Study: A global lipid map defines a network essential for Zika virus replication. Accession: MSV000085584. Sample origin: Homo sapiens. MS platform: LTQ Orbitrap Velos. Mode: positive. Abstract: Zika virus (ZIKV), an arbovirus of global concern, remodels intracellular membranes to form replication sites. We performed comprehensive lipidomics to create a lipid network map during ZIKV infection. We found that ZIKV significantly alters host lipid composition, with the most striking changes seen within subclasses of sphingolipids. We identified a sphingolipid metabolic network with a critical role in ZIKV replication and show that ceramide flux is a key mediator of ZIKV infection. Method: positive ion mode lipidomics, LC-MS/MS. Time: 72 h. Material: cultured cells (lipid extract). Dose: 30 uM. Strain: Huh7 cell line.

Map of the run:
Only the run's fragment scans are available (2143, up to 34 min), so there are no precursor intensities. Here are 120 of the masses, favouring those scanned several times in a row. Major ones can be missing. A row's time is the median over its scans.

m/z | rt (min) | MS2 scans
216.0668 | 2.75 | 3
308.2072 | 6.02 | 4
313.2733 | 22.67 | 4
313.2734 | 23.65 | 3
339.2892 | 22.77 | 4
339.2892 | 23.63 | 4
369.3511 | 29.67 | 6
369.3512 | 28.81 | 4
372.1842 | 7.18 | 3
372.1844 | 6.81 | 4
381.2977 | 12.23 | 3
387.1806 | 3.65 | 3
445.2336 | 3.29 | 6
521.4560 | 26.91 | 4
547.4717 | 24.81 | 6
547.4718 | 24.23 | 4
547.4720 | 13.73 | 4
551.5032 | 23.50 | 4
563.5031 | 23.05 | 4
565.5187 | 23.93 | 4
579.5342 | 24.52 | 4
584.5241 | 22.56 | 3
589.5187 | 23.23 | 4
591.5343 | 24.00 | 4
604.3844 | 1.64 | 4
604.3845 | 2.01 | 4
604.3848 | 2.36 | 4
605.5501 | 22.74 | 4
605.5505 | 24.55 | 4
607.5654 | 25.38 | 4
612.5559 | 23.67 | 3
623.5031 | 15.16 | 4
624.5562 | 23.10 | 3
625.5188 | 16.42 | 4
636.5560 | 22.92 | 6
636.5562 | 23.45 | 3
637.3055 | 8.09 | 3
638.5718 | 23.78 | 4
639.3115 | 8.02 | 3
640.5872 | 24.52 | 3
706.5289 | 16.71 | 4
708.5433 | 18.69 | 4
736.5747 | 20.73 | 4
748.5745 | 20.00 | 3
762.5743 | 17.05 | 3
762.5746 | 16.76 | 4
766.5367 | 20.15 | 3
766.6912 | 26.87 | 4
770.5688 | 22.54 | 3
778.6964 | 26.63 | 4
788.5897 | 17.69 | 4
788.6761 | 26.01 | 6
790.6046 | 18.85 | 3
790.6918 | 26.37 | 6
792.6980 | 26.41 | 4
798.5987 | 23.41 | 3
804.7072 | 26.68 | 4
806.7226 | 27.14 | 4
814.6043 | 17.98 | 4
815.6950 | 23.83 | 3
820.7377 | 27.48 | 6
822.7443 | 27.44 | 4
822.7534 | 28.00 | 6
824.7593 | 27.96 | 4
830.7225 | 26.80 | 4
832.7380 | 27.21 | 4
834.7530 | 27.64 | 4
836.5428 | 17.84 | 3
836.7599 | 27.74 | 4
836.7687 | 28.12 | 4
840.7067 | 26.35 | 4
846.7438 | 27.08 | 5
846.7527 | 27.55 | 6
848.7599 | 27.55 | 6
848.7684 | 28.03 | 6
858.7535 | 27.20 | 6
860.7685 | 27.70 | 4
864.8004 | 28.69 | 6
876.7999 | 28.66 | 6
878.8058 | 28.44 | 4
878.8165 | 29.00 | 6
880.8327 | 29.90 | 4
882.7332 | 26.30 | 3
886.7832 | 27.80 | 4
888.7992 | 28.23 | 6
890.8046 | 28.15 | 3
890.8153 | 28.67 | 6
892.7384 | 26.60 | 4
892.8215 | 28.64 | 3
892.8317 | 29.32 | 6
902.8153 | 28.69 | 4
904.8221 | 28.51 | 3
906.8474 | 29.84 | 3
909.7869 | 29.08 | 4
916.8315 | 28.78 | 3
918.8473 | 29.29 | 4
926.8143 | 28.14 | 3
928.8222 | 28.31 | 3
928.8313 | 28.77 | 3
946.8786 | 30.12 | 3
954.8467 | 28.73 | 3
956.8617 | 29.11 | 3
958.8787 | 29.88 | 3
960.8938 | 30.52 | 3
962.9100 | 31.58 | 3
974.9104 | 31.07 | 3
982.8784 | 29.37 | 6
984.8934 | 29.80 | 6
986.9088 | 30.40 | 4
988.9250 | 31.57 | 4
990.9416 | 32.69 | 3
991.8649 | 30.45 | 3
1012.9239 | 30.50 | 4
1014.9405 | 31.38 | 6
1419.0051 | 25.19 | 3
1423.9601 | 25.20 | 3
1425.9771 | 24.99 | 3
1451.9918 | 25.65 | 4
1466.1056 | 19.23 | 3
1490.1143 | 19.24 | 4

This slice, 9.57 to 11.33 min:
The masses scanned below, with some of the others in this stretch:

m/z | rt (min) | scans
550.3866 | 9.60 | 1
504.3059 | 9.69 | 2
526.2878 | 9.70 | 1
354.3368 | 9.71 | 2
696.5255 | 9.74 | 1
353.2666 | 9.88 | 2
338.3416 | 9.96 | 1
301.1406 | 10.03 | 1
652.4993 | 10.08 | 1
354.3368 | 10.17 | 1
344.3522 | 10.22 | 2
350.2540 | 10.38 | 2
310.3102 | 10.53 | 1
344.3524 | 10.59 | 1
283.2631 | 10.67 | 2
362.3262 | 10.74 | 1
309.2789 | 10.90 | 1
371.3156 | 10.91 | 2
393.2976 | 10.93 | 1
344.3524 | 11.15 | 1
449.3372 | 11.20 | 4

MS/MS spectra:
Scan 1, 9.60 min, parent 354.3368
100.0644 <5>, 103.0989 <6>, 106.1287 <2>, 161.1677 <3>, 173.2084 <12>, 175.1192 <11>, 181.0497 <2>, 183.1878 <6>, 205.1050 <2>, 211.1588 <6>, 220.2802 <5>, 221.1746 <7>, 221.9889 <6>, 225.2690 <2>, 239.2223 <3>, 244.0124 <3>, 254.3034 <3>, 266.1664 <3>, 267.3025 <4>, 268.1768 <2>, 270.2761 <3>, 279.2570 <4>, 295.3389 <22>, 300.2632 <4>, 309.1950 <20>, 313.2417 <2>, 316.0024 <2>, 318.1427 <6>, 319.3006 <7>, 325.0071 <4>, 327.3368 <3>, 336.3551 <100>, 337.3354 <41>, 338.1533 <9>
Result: Best ion formula, uncertain: C22H44NO2+.

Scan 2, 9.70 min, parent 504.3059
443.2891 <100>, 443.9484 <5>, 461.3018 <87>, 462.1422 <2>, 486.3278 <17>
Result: Probably LPE 18:0, C23H48NO7P, as [M+Na]+. A better scan would help confirm this. Confidence 0.89.
Fragment ions: 461.3018 C22H47NaO6P+ (loss of HNCO) | 443.2891 C22H45NaO5P+ (loss of CH3NO2)

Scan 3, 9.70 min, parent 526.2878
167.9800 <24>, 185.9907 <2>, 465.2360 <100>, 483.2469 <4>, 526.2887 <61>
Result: Elutes with scan 2, and the two masses fit one molecule, C23H48NO7P, as [M+Na]+ there and [M+2Na-H]+ here. Going by this scan only: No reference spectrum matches. Formula candidates: C27H41N3NaO6+ 0.10.

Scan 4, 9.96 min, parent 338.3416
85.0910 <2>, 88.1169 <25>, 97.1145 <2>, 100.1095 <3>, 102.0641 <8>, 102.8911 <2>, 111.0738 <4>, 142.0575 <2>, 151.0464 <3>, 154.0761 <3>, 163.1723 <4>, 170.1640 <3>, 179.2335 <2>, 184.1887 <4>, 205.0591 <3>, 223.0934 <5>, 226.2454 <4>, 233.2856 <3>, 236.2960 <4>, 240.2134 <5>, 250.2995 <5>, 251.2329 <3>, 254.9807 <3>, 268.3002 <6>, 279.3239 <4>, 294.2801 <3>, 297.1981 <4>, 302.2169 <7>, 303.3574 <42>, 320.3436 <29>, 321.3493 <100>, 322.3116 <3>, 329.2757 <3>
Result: The ion is C22H44NO+. A better scan would help confirm this. Much of the strong signal is not assigned to this ion.

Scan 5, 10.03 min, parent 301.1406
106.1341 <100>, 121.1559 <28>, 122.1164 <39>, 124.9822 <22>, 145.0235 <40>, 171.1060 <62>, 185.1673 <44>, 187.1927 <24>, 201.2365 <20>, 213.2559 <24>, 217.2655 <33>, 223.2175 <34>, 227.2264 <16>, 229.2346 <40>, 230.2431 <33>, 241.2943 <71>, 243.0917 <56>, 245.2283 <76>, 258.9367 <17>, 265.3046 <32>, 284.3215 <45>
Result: The ion is C16H22NaO4+. This ion alone may not settle the call.

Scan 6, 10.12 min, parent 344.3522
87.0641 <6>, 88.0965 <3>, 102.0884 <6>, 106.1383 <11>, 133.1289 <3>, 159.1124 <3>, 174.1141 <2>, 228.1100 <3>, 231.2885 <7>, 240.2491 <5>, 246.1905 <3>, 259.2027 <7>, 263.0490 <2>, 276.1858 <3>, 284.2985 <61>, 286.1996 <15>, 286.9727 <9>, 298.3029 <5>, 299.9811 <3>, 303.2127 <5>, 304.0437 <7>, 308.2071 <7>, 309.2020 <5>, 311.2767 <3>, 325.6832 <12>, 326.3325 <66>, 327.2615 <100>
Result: Best ion formula, uncertain: C21H46NO2+. Much of the strong signal is not assigned to this ion.

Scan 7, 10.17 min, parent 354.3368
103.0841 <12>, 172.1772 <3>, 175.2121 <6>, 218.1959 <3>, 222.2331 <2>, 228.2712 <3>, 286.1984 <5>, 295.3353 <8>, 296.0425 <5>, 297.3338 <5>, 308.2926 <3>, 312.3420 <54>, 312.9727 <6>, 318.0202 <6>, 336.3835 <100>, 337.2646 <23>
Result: Best ion formula, uncertain: C22H44NO2+. Much of the strong signal is not assigned to this ion.

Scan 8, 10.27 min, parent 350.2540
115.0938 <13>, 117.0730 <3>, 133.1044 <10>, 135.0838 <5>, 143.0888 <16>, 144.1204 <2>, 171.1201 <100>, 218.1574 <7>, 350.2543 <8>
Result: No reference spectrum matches. Formula candidates: C18H40NOS2+ 0.17.

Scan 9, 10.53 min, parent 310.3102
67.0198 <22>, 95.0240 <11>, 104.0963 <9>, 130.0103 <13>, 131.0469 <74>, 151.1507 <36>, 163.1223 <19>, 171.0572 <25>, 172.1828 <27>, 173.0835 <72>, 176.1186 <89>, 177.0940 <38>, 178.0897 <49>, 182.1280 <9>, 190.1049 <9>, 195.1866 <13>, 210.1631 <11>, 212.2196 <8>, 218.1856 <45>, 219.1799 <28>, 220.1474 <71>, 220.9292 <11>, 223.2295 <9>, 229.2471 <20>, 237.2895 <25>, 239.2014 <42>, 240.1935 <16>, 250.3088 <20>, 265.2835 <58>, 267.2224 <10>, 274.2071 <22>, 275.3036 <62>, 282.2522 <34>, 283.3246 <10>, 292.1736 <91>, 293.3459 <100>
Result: Best ion formula, uncertain: C20H40NO+. Much of the strong signal is not assigned to this ion.

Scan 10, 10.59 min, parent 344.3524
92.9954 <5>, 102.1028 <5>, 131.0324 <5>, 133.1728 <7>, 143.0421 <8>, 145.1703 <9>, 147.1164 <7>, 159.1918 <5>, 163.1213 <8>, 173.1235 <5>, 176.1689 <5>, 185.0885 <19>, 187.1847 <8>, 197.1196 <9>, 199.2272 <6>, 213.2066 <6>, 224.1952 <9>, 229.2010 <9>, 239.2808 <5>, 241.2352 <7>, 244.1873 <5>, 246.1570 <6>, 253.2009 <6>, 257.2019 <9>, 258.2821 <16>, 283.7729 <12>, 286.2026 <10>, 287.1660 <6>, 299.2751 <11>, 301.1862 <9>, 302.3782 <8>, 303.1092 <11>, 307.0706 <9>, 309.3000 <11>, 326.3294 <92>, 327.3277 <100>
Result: Best ion formula, uncertain: C21H46NO2+. Much of the strong signal is not assigned to this ion.

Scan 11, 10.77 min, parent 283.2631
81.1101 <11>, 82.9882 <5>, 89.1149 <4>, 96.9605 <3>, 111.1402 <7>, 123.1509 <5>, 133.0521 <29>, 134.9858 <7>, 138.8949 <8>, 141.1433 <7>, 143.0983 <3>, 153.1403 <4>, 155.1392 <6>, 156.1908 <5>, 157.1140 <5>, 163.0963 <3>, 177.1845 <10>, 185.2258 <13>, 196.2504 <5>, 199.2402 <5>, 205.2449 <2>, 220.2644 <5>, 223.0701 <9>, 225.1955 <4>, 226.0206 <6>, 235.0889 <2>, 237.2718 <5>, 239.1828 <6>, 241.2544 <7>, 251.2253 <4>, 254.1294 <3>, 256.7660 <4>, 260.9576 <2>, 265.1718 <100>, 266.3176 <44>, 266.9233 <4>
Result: Best ion formula, uncertain: C18H35O2+. Much of the strong signal is not assigned to this ion.

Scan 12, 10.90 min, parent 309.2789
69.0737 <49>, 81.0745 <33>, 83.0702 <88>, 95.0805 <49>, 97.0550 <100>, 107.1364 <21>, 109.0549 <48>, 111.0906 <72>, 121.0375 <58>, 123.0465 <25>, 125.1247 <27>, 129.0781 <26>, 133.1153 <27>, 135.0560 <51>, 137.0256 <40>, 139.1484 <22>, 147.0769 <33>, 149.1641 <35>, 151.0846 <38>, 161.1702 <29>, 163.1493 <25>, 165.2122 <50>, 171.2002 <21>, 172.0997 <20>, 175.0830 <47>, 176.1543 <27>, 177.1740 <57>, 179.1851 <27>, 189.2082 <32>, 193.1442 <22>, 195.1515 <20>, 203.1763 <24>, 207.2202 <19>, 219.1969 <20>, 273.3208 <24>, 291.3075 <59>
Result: Best ion formula, uncertain: C20H37O2+. Much of the strong signal is not assigned to this ion.

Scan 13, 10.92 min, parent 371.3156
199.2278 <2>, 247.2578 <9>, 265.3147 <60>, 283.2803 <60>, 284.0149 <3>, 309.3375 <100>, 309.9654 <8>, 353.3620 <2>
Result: The ion is C22H43O4+. A better scan would help confirm this. Much of the strong signal is not assigned to this ion.

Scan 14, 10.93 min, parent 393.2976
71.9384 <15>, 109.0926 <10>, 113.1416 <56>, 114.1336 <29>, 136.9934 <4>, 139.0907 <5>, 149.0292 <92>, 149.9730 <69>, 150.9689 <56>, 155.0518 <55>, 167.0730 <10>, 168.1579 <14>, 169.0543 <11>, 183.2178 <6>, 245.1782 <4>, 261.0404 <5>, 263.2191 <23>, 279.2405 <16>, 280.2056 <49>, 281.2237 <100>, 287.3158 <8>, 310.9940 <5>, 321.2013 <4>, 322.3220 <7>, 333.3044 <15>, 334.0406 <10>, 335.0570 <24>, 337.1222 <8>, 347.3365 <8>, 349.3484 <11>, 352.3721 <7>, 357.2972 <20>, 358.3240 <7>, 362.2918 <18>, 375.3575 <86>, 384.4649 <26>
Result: The ion is C22H42NaO4+. This ion alone may not settle the call.

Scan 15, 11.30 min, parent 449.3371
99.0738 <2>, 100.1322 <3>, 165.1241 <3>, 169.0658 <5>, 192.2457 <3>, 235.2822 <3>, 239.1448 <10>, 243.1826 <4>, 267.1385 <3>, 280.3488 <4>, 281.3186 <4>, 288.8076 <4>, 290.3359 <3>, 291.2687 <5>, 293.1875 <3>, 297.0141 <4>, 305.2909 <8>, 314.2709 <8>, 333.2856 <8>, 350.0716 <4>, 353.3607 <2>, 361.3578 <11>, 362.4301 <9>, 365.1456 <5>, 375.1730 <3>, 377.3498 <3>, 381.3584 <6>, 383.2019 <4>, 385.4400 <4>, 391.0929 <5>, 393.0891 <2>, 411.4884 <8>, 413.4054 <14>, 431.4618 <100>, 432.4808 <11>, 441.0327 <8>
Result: Best ion formula, uncertain: C26H45N2O4+. A better scan would help confirm this. Much of the strong signal is not assigned to this ion.

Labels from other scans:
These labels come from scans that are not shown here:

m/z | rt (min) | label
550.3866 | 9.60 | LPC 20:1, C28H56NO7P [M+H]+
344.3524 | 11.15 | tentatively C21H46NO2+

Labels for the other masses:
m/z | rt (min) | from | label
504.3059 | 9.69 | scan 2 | likely LPE 18:0, C23H48NO7P [M+Na]+
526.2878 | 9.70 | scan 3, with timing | probably [M+2Na-H]+ of the molecule that gives 504.3059 (likely LPE 18:0)
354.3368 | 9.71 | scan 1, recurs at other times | tentatively C22H44NO2+ (perhaps background, or a peak's tail)
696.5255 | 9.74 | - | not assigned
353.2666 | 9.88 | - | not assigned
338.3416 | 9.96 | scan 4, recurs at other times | probably C22H44NO+ (the spectrum may be mixed) (perhaps background, or a peak's tail)
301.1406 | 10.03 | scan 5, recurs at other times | probably C16H22NaO4+ (perhaps background, or a peak's tail)
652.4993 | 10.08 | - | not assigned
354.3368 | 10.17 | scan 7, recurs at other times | tentatively C22H44NO2+ (the spectrum may be mixed) (perhaps background, or a peak's tail)
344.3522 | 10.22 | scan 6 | tentatively C21H46NO2+ (the spectrum may be mixed)
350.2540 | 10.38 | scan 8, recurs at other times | not assigned (perhaps background, or a peak's tail)
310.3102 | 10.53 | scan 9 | tentatively C20H40NO+ (the spectrum may be mixed)
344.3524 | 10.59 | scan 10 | tentatively C21H46NO2+ (the spectrum may be mixed)
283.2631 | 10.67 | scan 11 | tentatively C18H35O2+ (the spectrum may be mixed)
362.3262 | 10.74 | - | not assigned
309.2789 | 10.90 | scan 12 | tentatively C20H37O2+ (the spectrum may be mixed)
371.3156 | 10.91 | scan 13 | probably C22H43O4+ (the spectrum may be mixed)
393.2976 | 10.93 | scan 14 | probably C22H42NaO4+
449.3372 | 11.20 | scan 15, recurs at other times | tentatively C26H45N2O4+ (the spectrum may be mixed) (perhaps background, or a peak's tail)

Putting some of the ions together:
- At 9.69 min, 2 masses probably come from one molecule, likely LPE 18:0 (C23H48NO7P): 504.3059 [M+Na]+ and 526.2878 [M+2Na-H]+.